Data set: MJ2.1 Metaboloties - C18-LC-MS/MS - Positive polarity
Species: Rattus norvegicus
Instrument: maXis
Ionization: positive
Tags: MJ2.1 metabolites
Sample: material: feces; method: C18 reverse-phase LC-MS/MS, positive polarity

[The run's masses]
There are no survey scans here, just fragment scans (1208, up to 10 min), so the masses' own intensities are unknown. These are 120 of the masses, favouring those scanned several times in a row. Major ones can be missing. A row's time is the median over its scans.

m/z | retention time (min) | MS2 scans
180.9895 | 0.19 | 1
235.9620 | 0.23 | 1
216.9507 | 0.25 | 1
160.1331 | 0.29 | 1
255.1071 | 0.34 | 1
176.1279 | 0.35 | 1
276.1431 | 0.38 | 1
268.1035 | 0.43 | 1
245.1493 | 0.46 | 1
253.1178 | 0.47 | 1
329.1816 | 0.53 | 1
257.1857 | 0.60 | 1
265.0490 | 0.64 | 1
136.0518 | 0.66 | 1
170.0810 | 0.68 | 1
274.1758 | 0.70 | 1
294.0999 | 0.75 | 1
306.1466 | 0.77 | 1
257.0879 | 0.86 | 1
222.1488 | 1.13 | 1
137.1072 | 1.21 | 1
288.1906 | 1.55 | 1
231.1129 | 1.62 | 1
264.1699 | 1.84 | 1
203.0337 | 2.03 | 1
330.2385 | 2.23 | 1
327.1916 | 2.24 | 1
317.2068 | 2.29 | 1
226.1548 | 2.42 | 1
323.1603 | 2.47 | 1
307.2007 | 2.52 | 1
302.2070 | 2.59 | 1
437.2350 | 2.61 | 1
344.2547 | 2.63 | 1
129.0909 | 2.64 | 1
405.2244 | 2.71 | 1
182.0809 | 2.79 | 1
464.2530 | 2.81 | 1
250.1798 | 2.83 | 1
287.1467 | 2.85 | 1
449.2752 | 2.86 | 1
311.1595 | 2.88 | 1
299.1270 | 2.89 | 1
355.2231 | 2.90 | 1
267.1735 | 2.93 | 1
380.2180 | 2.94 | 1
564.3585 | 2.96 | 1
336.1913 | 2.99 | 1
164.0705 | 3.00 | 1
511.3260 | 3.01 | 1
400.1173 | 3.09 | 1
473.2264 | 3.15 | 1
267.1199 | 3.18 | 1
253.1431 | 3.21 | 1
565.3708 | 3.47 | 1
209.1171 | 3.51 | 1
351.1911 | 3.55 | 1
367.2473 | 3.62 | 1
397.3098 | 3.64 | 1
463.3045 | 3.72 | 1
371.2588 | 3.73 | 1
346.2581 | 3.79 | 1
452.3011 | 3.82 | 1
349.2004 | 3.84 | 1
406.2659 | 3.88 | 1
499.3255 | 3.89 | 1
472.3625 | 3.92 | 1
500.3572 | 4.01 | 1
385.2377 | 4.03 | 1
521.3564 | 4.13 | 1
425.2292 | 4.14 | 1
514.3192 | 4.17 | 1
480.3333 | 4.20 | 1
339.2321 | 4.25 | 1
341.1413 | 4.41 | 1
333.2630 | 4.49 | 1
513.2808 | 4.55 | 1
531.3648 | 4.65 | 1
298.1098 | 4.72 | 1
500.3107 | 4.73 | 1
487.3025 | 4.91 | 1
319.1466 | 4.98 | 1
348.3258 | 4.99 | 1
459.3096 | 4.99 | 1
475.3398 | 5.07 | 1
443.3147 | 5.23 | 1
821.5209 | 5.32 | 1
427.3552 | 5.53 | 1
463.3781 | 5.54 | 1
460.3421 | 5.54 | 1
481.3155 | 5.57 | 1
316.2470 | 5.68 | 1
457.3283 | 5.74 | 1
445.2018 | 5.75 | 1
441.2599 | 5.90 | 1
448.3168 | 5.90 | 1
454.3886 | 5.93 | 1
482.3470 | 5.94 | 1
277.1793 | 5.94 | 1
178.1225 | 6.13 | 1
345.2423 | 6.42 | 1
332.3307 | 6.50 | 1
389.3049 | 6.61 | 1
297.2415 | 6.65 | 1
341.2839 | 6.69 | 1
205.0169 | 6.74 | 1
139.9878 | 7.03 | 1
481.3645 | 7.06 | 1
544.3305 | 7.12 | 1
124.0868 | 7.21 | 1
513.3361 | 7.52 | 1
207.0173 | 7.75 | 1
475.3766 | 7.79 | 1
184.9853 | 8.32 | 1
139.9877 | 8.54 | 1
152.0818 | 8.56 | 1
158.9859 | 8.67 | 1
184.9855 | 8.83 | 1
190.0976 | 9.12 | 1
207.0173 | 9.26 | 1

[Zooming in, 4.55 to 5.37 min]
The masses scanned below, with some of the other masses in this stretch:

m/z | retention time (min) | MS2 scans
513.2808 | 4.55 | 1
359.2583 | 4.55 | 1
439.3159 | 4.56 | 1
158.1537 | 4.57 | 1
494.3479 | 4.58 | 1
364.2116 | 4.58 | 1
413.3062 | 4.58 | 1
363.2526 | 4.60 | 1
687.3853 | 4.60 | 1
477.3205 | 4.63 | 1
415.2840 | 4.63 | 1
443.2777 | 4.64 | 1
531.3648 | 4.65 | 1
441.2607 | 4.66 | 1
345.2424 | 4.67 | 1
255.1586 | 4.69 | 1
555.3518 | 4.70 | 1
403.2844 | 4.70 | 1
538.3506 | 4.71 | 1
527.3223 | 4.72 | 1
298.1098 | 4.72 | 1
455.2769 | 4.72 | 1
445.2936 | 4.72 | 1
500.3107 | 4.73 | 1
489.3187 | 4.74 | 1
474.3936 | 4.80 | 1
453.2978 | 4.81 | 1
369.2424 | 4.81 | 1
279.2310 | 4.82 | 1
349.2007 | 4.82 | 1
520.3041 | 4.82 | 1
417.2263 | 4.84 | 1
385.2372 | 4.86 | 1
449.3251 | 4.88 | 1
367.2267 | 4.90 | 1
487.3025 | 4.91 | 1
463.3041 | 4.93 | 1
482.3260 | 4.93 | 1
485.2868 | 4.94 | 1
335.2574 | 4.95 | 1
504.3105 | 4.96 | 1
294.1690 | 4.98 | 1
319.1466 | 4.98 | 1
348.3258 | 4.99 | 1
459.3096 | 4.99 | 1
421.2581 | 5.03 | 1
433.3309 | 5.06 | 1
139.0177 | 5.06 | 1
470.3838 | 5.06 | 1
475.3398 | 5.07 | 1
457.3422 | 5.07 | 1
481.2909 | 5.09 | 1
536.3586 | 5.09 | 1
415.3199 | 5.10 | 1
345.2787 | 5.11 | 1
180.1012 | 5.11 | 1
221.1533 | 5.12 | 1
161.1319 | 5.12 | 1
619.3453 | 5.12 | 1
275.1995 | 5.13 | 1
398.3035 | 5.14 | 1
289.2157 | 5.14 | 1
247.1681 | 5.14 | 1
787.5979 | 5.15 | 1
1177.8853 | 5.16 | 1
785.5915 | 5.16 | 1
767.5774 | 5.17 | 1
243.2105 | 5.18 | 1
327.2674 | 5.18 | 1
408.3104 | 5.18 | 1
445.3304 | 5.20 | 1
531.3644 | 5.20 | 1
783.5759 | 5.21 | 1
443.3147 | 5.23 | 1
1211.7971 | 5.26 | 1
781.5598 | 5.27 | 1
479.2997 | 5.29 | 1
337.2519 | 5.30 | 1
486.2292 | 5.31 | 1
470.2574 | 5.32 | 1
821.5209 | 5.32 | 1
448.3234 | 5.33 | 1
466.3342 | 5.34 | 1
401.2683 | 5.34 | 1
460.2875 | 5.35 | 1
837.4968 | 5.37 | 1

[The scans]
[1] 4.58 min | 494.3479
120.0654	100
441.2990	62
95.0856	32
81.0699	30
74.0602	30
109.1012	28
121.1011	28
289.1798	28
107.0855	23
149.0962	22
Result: Ion formula probably C28H48NO6+.
Peak formulas, by exact mass:
81.0699 C6H9+
95.0856 C7H11+
107.0855 C8H11+
109.1012 C8H13+
121.1011 C9H13+
149.0962 C10H13O+
289.1798 C18H25O3+
441.2990 C28H41O4+ (loss of 2 H2O + NH3)

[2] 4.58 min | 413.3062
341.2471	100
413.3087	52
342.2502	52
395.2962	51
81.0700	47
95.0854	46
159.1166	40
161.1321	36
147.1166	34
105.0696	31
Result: Mass differences fit H2O to 395.2962. Small ions: 161.1321 C12H17+, 159.1166 C12H15+, 147.1166 C11H15+, 105.0696 C8H9+, 95.0854 C7H11+, 81.0700 C6H9+. Formula: undetermined. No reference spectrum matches.

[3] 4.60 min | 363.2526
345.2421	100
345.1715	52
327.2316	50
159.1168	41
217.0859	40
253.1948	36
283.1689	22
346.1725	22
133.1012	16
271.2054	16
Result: Ion C22H35O4+, likely [M+H]+ of C22H34O4; structure open. Class: Steroids and steroid derivatives.
Peak formulas, by exact mass:
133.1012 C10H13+
159.1168 C12H15+
253.1948 C19H25+
271.2054 C19H27O+ (loss of C3H8O3)
283.1689 C19H23O2+
327.2316 C22H31O2+ (loss of 2 H2O)
345.2421 C22H33O3+ (loss of H2O)
Possible structures for C22H34O4 [M+H]+ (probability):
CC1C(=O)OC2CC3C4CCC5CC(O)C(O)CC5(C)C4CCC3(C)C21, p=10%
CC1C(=O)OC2CC3C4CC(O)C5CC(O)CCC5(C)C4CCC3(C)C21, p=4%
CC(C(=O)O)C1CCC2C3CCC4CC(O)CCC4(C)C3C(=O)CC12C, p=4%
other, p=82%

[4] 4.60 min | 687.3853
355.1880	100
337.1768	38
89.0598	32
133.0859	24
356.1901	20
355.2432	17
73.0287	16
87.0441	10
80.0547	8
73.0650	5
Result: Ion formula probably C40H56NaO8+.
Peak formulas, by exact mass:
73.0287 C3H5O2+
73.0650 C4H9O+
87.0441 C4H7O2+
337.1768 C20H26NaO3+
355.1880 C20H28NaO4+
355.2432 C27H31+

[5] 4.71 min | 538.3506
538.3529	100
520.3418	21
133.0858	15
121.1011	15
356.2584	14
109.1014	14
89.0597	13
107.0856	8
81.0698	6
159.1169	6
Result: Ion formula probably C33H48NO5+. Another ion of the same compound would help confirm this.
Peak formulas, by exact mass:
81.0698 C6H9+
107.0856 C8H11+
109.1014 C8H13+
121.1011 C9H13+
159.1169 C12H15+
356.2584 C23H34NO2+
520.3418 C33H46NO4+ (loss of H2O)
538.3529 precursor

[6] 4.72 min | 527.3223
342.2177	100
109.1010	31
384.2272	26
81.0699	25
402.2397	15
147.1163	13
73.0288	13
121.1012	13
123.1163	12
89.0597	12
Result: Small ions: 147.1163 C11H15+, 123.1163 C9H15+, 121.1012 C9H13+, 109.1010 C8H13+, 89.0597 C4H9O2+, 81.0699 C6H9+, 73.0288 C3H5O2+. Ranked ion formulas (unconfirmed): C29H43N4O5+, score 0.12. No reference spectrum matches.

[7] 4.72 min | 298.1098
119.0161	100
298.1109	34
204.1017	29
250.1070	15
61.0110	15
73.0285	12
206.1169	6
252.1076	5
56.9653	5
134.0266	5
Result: Mass differences fit CH4S to 250.1070. Ranked ion formulas (unconfirmed): C14H20NO4S+, score 0.88. If right, neutral C14H19NO4S, [M+H]+. Assuming C14H20NO4S+: fragment formulas: 250.1070 C13H16NO4+, 206.1169 C12H16NO2+, 204.1017 C12H14NO2+, 134.0266 C4H8NO2S+, 119.0161 C4H7O2S+, 73.0285 C3H5O2+, 61.0110 C2H5S+. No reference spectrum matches.

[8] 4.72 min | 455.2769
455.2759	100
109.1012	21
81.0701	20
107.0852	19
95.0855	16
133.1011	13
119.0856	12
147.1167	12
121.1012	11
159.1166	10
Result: Ranked ion formulas (unconfirmed): C21H44O8P+, score 0.55; C28H39O5+, score 0.31. If right, neutral C21H43O8P, [M+H]+. Assuming C21H44O8P+: peaks explained: 159.1166 C12H15+, 147.1167 C11H15+, 133.1011 C10H13+, 121.1012 C9H13+, 119.0856 C9H11+, 109.1012 C8H13+, 107.0852 C8H11+, 95.0855 C7H11+, 81.0701 C6H9+. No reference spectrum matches.

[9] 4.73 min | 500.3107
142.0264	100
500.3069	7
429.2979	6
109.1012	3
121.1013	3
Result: Ranked ion formulas (unconfirmed): C28H42N3O5+, score 0.40. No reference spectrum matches.

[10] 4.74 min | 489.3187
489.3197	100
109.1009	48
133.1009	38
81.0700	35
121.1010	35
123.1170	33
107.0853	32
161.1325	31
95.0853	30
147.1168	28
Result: Ion C27H46NaO6+, likely [M+Na]+ of C27H46O6; structure open.
Peak formulas, by exact mass:
81.0700 C6H9+
95.0853 C7H11+
107.0853 C8H11+
109.1009 C8H13+
121.1010 C9H13+
123.1170 C9H15+
133.1009 C10H13+
147.1168 C11H15+
161.1325 C12H17+
489.3197 precursor

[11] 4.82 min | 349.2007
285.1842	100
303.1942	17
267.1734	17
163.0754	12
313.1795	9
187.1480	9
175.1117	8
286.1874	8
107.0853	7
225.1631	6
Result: Ion C20H29O5+, likely [M+H]+ of C20H28O5; structure open.
Peak formulas, by exact mass:
107.0853 C8H11+
163.0754 C10H11O2+
175.1117 C12H15O+
187.1480 C14H19+
225.1631 C17H21+
267.1734 C19H23O+
285.1842 C19H25O2+ (loss of CH2O2 + H2O)
303.1942 C19H27O3+ (loss of CH2O2)
313.1795 C20H25O3+ (loss of 2 H2O)

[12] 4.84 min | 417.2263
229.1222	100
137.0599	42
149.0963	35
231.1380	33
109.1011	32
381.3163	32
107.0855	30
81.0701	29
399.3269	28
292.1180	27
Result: Ion C24H33O6+, likely [M+H]+ of C24H32O6; structure open.
Peak formulas, by exact mass:
81.0701 C6H9+
107.0855 C8H11+
109.1011 C8H13+
137.0599 C8H9O2+
149.0963 C10H13O+
229.1222 C15H17O2+
231.1380 C15H19O2+

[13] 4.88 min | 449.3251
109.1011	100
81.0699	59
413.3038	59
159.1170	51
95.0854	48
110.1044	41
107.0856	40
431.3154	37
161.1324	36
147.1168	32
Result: The ion is C27H45O5+.
Peak formulas, by exact mass:
81.0699 C6H9+
95.0854 C7H11+
107.0856 C8H11+
109.1011 C8H13+
147.1168 C11H15+
159.1170 C12H15+
161.1324 C12H17+
413.3038 C27H41O3+ (loss of 2 H2O)
431.3154 C27H43O4+ (loss of H2O)

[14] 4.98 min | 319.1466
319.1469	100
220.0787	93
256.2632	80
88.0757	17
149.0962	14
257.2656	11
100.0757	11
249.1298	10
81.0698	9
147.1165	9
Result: Small ions: 149.0962 C10H13O+, 147.1165 C11H15+, 100.0757 C5H10NO+, 88.0757 C4H10NO+, 81.0698 C6H9+. Formula: undetermined. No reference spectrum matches.

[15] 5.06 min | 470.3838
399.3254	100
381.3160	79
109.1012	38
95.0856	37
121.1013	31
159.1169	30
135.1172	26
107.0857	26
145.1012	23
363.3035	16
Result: Ion C27H52NO5+, likely [M+NH4]+ of C27H48O5; structure open.
Peak formulas, by exact mass:
95.0856 C7H11+
107.0857 C8H11+
109.1012 C8H13+
121.1013 C9H13+
135.1172 C10H15+
145.1012 C11H13+
159.1169 C12H15+
381.3160 C27H41O+
399.3254 C27H43O2+
Possible structures for C27H48O5 [M+NH4]+ (probability):
5beta-Bufol, CC(CCCC(C)(O)CO)C1CCC2C3C(O)CC4CC(O)CCC4(C)C3CC(O)C12C, p=9%
5alpha-cholestan-3beta,6alpha,8beta,15alpha,24S-triol, CC(C)C(O)CCC(C)C1CC(O)C2C1(C)CCC1C3(C)CCC(O)CC3C(O)CC12O, p=6%
other, p=85%

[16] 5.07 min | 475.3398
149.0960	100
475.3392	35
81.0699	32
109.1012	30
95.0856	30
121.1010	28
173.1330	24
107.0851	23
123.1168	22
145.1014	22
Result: Appears at about the same time as scan 15, and the two masses fit one molecule, C27H48O5, as [M+NH4]+ there and [M+Na]+ here. So this ion is probably C27H48NaO5+.
Peak formulas, by exact mass:
81.0699 C6H9+
95.0856 C7H11+
107.0851 C8H11+
109.1012 C8H13+
121.1010 C9H13+
123.1168 C9H15+
145.1014 C11H13+
149.0960 C10H13O+
173.1330 C13H17+
475.3392 precursor

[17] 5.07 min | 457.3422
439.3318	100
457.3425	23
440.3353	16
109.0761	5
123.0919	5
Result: Ion C28H45N2O3+, likely [M+H]+ of C28H44N2O3; structure open.
Peak formulas, by exact mass:
109.0761 C6H9N2+
123.0919 C7H11N2+
439.3318 C28H43N2O2+ (loss of H2O)
457.3425 precursor

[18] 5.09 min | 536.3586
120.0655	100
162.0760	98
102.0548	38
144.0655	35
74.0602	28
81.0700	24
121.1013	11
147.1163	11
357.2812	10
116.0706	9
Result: [M+H]+ of C30H49NO7; best candidate, uncertain: CC(=O)OC(C)C(NC1CCC2(C)C(C1)CC(O)C1C2CCC2(C)C(C(C)CCC(=O)O)CCC12)C(=O)O. Class: Steroids and steroid derivatives.
Peak formulas, by exact mass:
74.0602 C3H8NO+
81.0700 C6H9+
102.0548 C4H8NO2+
116.0706 C5H10NO2+
120.0655 C4H10NO3+
121.1013 C9H13+
144.0655 C6H10NO3+
147.1163 C11H15+
162.0760 C6H12NO4+
Possible structures for C30H49NO7 [M+H]+ (probability):
CC(=O)OC(C)C(NC1CCC2(C)C(C1)CC(O)C1C2CCC2(C)C(C(C)CCC(=O)O)CCC12)C(=O)O, p=55%
other, p=45%

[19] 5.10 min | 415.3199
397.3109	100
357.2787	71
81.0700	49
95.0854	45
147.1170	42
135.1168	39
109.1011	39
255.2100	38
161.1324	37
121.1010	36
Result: The ion is C27H43O3+. Class: Steroids and steroid derivatives.
Peak formulas, by exact mass:
81.0700 C6H9+
95.0854 C7H11+
109.1011 C8H13+
121.1010 C9H13+
135.1168 C10H15+
147.1170 C11H15+
161.1324 C12H17+
255.2100 C19H27+
357.2787 C24H37O2+ (loss of C3H6O)
397.3109 C27H41O2+ (loss of H2O)

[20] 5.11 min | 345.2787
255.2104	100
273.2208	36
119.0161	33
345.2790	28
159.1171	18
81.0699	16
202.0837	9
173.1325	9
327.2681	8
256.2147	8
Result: The ion is C23H37O2+. Class: Steroids and steroid derivatives.
Peak formulas, by exact mass:
81.0699 C6H9+
159.1171 C12H15+
173.1325 C13H17+
255.2104 C19H27+ (loss of C4H10O2)
273.2208 C19H29O+ (loss of C4H8O)
327.2681 C23H35O+ (loss of H2O)
345.2790 precursor
Possible structures for C23H36O2 [M+H]+ (probability):
CC(=O)C(C)C1CCC2C3CC=C4CC(O)CCC4(C)C3CCC12C, p=41%
CC(C1CO1)C1CCC2C3CC=C4CC(O)CCC4(C)C3CCC12C, p=7%
CC(=O)C(C)C1CCC2C3CCC4C(CCC5(O)CC45)C3CCC12C, p=5%
CC1C2=CCC3C(CCC4(C)C(OC5CC5)CCC34)C2(C)CCC1O, p=4%
CC1(OC2CCC3C4CC=C5CC(O)CCC5(C)C4CCC23C)CC1, p=4%
other, p=39%

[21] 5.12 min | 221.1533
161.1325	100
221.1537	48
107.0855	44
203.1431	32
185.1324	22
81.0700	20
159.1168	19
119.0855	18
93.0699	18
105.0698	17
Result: Ion C14H21O2+, likely [M+H]+ of C14H20O2; structure open.
Peak formulas, by exact mass:
81.0700 C6H9+
93.0699 C7H9+
105.0698 C8H9+
107.0855 C8H11+
119.0855 C9H11+
159.1168 C12H15+ (loss of C2H6O2)
161.1325 C12H17+ (loss of C2H4O2)
185.1324 C14H17+ (loss of 2 H2O)
203.1431 C14H19O+ (loss of H2O)
221.1537 precursor

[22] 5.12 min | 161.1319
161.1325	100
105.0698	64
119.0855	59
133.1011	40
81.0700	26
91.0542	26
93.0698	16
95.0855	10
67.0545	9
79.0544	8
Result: The ion is C12H17+.
Peak formulas, by exact mass:
67.0545 C5H7+ (loss of C7H10)
79.0544 C6H7+ (loss of C6H10)
81.0700 C6H9+ (loss of C6H8)
91.0542 C7H7+ (loss of C5H10)
93.0698 C7H9+ (loss of C5H8)
95.0855 C7H11+ (loss of C5H6)
105.0698 C8H9+ (loss of C4H8)
119.0855 C9H11+ (loss of C3H6)
133.1011 C10H13+ (loss of C2H4)
161.1325 precursor

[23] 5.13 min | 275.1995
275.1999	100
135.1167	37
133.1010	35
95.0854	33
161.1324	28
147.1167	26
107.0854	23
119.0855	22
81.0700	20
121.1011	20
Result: The ion is C18H27O2+.
Peak formulas, by exact mass:
81.0700 C6H9+
95.0854 C7H11+
107.0854 C8H11+
119.0855 C9H11+
121.1011 C9H13+
133.1010 C10H13+
135.1167 C10H15+
147.1167 C11H15+
161.1324 C12H17+
275.1999 precursor

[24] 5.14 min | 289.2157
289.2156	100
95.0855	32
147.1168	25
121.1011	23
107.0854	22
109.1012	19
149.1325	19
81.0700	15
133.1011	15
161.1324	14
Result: The ion is C19H29O2+.
Peak formulas, by exact mass:
81.0700 C6H9+
95.0855 C7H11+
107.0854 C8H11+
109.1012 C8H13+
121.1011 C9H13+
133.1011 C10H13+
147.1168 C11H15+
149.1325 C11H17+
161.1324 C12H17+
289.2156 precursor

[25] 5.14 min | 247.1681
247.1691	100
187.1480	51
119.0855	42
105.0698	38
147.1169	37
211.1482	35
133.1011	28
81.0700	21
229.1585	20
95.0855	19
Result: The ion is C16H23O2+.
Peak formulas, by exact mass:
81.0700 C6H9+
95.0855 C7H11+
105.0698 C8H9+
119.0855 C9H11+
133.1011 C10H13+
147.1169 C11H15+
187.1480 C14H19+ (loss of C2H4O2)
211.1482 C16H19+ (loss of 2 H2O)
229.1585 C16H21O+ (loss of H2O)
247.1691 precursor

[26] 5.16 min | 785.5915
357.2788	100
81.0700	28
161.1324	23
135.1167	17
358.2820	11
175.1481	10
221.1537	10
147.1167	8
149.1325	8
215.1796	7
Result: The ion is C48H81O8+. Class: Steroids and steroid derivatives.
Peak formulas, by exact mass:
81.0700 C6H9+
135.1167 C10H15+
147.1167 C11H15+
149.1325 C11H17+
161.1324 C12H17+
175.1481 C13H19+
215.1796 C16H23+
221.1537 C14H21O2+
357.2788 C24H37O2+

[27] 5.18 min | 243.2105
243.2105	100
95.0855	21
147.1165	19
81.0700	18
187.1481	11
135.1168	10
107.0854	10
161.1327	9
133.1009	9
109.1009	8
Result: The ion is C18H27+.
Peak formulas, by exact mass:
81.0700 C6H9+
95.0855 C7H11+
107.0854 C8H11+
109.1009 C8H13+
133.1009 C10H13+
135.1168 C10H15+
147.1165 C11H15+ (loss of C7H12)
161.1327 C12H17+ (loss of C6H10)
187.1481 C14H19+ (loss of C4H8)
243.2105 precursor

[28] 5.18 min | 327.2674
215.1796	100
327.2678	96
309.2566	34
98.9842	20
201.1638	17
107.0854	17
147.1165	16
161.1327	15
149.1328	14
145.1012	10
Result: The ion is C23H35O+.
Peak formulas, by exact mass:
107.0854 C8H11+
145.1012 C11H13+
147.1165 C11H15+
149.1328 C11H17+
161.1327 C12H17+
201.1638 C15H21+
215.1796 C16H23+
309.2566 C23H33+ (loss of H2O)
327.2678 precursor

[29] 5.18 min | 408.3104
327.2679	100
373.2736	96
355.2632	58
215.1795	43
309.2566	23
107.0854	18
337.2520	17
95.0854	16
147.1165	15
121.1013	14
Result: [M+NH4]+ of C24H38O4; best candidate, uncertain: 12-Ketolithocholic acid, CC(CCC(=O)O)C1CCC2C3CCC4CC(O)CCC4(C)C3CC(=O)C12C.
Peak formulas, by exact mass:
95.0854 C7H11+
107.0854 C8H11+
121.1013 C9H13+
147.1165 C11H15+
215.1795 C16H23+
309.2566 C23H33+
327.2679 C23H35O+
337.2520 C24H33O+
355.2632 C24H35O2+ (loss of 2 H2O + NH3)
373.2736 C24H37O3+ (loss of H2O + NH3)
Possible structures for C24H38O4 [M+NH4]+ (probability):
12-Ketolithocholic acid, CC(CCC(=O)O)C1CCC2C3CCC4CC(O)CCC4(C)C3CC(=O)C12C, p=55%
7beta-Hydroxy-12-oxo-5beta-cholan-24-oic Acid, CC(CCC(=O)O)C1CCC2C3C(O)CC4CCCCC4(C)C3CC(=O)C12C, p=7%
3a,7k-chenodeoxy-cholic-acid, CC(CCC(=O)O)C1CCC2C3C(=O)CC4CC(O)CCC4(C)C3CCC12C, p=6%
other, p=32%

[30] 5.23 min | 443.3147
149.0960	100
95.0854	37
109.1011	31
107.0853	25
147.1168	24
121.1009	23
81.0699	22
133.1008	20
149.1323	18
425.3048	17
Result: Ion C28H43O4+, likely [M+H]+ of C28H42O4; structure open.
Peak formulas, by exact mass:
81.0699 C6H9+
95.0854 C7H11+
107.0853 C8H11+
109.1011 C8H13+
121.1009 C9H13+
133.1008 C10H13+
147.1168 C11H15+
149.0960 C10H13O+
149.1323 C11H17+
425.3048 C28H41O3+ (loss of H2O)
Possible structures for C28H42O4 [M+H]+ (probability):
Ilekudinnol B, C=C1C(O)C(O)CC2(C)C1CCC1C3CCC4(C(=O)O)CCC(C)C(C)C4C3=CCC12C, p=11%
Triptocalline A, CC1=C2CCC3C(C)(CCC4(C)C5CC(C)C(=O)C(O)C5(C)CCC34C)C2CC(O)C1=O, p=3%
other, p=86%

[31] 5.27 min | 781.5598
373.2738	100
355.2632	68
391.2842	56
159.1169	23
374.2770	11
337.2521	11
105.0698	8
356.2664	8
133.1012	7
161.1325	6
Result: Elutes with scan 29, and together they fit one molecule, C24H38O4, as [M+NH4]+ there and [2M+H]+ here. So this ion is probably C48H77O8+.
Peak formulas, by exact mass:
105.0698 C8H9+
133.1012 C10H13+
159.1169 C12H15+
161.1325 C12H17+
337.2521 C24H33O+
355.2632 C24H35O2+
373.2738 C24H37O3+
391.2842 C24H39O4+

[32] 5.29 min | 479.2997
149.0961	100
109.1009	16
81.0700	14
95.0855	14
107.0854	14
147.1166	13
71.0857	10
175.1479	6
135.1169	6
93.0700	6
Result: Ion formula probably C27H43O7+.
Peak formulas, by exact mass:
71.0857 C5H11+
81.0700 C6H9+
93.0700 C7H9+
95.0855 C7H11+
107.0854 C8H11+
109.1009 C8H13+
135.1169 C10H15+
147.1166 C11H15+
149.0961 C10H13O+
175.1479 C13H19+

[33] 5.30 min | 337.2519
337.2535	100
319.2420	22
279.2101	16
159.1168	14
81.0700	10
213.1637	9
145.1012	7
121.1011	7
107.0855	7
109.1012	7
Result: Ion formula probably C24H33O+.
Peak formulas, by exact mass:
81.0700 C6H9+
107.0855 C8H11+
109.1012 C8H13+
121.1011 C9H13+
145.1012 C11H13+
159.1168 C12H15+
213.1637 C16H21+
279.2101 C21H27+ (loss of C3H6O)
319.2420 C24H31+ (loss of H2O)
337.2535 precursor

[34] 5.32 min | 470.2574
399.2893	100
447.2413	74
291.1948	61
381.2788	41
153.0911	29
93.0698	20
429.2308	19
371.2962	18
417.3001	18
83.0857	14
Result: Small ions: 153.0911 C9H13O2+, 93.0698 C7H9+, 83.0857 C6H11+. Formula: undetermined. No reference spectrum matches.

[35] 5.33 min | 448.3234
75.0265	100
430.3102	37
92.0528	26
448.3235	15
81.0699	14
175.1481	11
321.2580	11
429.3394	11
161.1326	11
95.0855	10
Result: The ion is C27H46NO2S+. Another ion of the same compound would help confirm this.
Peak formulas, by exact mass:
75.0265 C3H7S+
81.0699 C6H9+
92.0528 C3H10NS+
95.0855 C7H11+
161.1326 C12H17+
175.1481 C13H19+
321.2580 C24H33+
448.3235 precursor

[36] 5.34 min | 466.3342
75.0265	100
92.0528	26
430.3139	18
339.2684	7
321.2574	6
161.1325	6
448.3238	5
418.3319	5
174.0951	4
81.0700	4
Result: [M+H]+ of C27H47NO3S; a weak lead is CSCCNC(=O)CCC(C)C1CCC2C3CCC4CC(O)CCC4(C)C3CC(O)C12C or something close to it.
Peak formulas, by exact mass:
75.0265 C3H7S+
81.0700 C6H9+
92.0528 C3H10NS+
161.1325 C12H17+
174.0951 C8H16NOS+
321.2574 C24H33+
339.2684 C24H35O+
418.3319 C26H44NO3+ (loss of CH4S)
430.3139 C27H44NOS+ (loss of 2 H2O)
448.3238 C27H46NO2S+ (loss of H2O)
Possible structures for C27H47NO3S [M+H]+ (probability):
CSCCNC(=O)CCC(C)C1CCC2C3CCC4CC(O)CCC4(C)C3CC(O)C12C, p=27%
CSCCNC(=O)CCC(C)C1CCC2C3C(O)CC4CC(O)CCC4(C)C3CCC12C, p=19%
other, p=54%

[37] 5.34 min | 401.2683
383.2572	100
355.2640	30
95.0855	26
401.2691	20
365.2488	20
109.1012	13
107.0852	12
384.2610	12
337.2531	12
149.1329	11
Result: The ion is C25H37O4+.
Peak formulas, by exact mass:
95.0855 C7H11+
107.0852 C8H11+
109.1012 C8H13+
149.1329 C11H17+
337.2531 C24H33O+ (loss of CH2O2 + H2O)
355.2640 C24H35O2+ (loss of CH2O2)
365.2488 C25H33O2+ (loss of 2 H2O)
383.2572 C25H35O3+ (loss of H2O)
401.2691 precursor

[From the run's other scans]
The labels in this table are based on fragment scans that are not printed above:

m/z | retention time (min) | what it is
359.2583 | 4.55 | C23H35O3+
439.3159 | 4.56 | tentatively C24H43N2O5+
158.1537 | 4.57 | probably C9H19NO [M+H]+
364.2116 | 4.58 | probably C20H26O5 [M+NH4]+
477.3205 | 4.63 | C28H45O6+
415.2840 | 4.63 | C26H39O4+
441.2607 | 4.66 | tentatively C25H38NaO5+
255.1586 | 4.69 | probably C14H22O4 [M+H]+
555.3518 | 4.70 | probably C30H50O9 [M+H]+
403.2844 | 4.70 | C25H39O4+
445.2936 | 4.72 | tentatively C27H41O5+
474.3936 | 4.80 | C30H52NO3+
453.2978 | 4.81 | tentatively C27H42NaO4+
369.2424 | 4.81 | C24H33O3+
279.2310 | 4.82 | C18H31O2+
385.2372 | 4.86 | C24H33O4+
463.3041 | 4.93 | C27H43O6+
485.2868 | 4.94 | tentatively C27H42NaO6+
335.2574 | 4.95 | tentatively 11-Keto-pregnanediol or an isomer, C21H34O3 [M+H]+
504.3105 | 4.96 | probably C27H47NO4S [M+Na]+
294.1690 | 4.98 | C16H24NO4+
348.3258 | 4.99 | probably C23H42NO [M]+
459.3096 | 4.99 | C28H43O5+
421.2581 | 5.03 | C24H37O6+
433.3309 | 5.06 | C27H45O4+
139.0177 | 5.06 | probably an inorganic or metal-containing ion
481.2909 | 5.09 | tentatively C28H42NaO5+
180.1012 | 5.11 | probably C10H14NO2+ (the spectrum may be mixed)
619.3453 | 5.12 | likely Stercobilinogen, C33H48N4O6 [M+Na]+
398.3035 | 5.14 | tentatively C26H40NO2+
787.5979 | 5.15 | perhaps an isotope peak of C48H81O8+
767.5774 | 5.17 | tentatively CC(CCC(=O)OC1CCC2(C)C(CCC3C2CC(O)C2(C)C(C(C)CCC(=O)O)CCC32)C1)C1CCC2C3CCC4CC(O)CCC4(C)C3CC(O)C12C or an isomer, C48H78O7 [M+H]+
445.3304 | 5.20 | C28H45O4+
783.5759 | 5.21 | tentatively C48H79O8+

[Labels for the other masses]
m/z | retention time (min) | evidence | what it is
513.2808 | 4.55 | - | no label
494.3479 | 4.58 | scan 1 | tentatively C28H48NO6+
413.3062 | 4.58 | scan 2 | no label
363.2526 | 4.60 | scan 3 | probably C22H34O4 [M+H]+
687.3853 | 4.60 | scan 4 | tentatively C40H56NaO8+
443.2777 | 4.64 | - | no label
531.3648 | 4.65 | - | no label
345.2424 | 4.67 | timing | probably [M+H-H2O]+ of the molecule that gives 363.2526 (C22H34O4)
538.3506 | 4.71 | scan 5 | tentatively C33H48NO5+
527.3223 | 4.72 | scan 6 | no label
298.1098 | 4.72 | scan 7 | no label
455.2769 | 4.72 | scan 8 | no label
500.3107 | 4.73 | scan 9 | no label
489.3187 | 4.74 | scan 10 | probably C27H46O6 [M+Na]+
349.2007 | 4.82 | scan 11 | probably C20H28O5 [M+H]+
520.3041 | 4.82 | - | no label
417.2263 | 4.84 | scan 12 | probably C24H32O6 [M+H]+
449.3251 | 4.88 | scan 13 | C27H45O5+
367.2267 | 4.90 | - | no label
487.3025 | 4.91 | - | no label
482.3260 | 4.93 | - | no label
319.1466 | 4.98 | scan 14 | no label
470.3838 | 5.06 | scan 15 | probably C27H48O5 [M+NH4]+
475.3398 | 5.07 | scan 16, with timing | probably [M+Na]+ of the molecule that gives 470.3838 (C27H48O5)
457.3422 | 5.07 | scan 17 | probably C28H44N2O3 [M+H]+
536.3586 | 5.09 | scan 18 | tentatively CC(=O)OC(C)C(NC1CCC2(C)C(C1)CC(O)C1C2CCC2(C)C(C(C)CCC(=O)O)CCC12)C(=O)O, C30H49NO7 [M+H]+
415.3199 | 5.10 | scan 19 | C27H43O3+
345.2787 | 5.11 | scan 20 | C23H37O2+
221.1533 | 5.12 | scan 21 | probably C14H20O2 [M+H]+
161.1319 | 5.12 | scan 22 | C12H17+
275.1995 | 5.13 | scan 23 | C18H27O2+
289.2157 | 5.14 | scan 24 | C19H29O2+
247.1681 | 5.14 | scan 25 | C16H23O2+
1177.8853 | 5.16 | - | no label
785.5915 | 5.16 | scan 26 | C48H81O8+
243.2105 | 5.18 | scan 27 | C18H27+
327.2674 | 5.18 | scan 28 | C23H35O+
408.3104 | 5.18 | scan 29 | tentatively 12-Ketolithocholic acid, C24H38O4 [M+NH4]+
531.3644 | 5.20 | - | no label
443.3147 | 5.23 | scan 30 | probably C28H42O4 [M+H]+
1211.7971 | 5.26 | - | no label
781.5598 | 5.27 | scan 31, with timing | probably [2M+H]+ of the molecule that gives 408.3104 (tentatively 12-Ketolithocholic acid)
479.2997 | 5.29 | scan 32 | tentatively C27H43O7+
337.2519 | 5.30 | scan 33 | tentatively C24H33O+
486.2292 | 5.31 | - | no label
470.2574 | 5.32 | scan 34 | no label
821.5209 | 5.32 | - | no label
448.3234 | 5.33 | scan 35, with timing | probably [M+H-H2O]+ of the molecule that gives 466.3342 (C27H47NO3S)
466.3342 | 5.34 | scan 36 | tentatively CSCCNC(=O)CCC(C)C1CCC2C3CCC4CC(O)CCC4(C)C3CC(O)C12C or an isomer, C27H47NO3S [M+H]+
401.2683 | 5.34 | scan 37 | C25H37O4+
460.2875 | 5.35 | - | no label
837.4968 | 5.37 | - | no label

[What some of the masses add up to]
- At 4.60 min, 2 masses probably come from one molecule, C22H34O4: 363.2526 [M+H]+ and 345.2424 [M+H-H2O]+.
- At 5.06 min, 2 masses probably come from one molecule, C27H48O5: 470.3838 [M+NH4]+ and 475.3398 [M+Na]+.
- At 5.18 min, 2 masses probably come from one molecule, tentatively 12-Ketolithocholic acid (C24H38O4): 408.3104 [M+NH4]+ and 781.5598 [2M+H]+.
- At 5.34 min, 2 masses probably come from one molecule, tentatively CSCCNC(=O)CCC(C)C1CCC2C3CCC4CC(O)CCC4(C)C3CC(O)C12C or an isomer (C27H47NO3S): 466.3342 [M+H]+ and 448.3234 [M+H-H2O]+.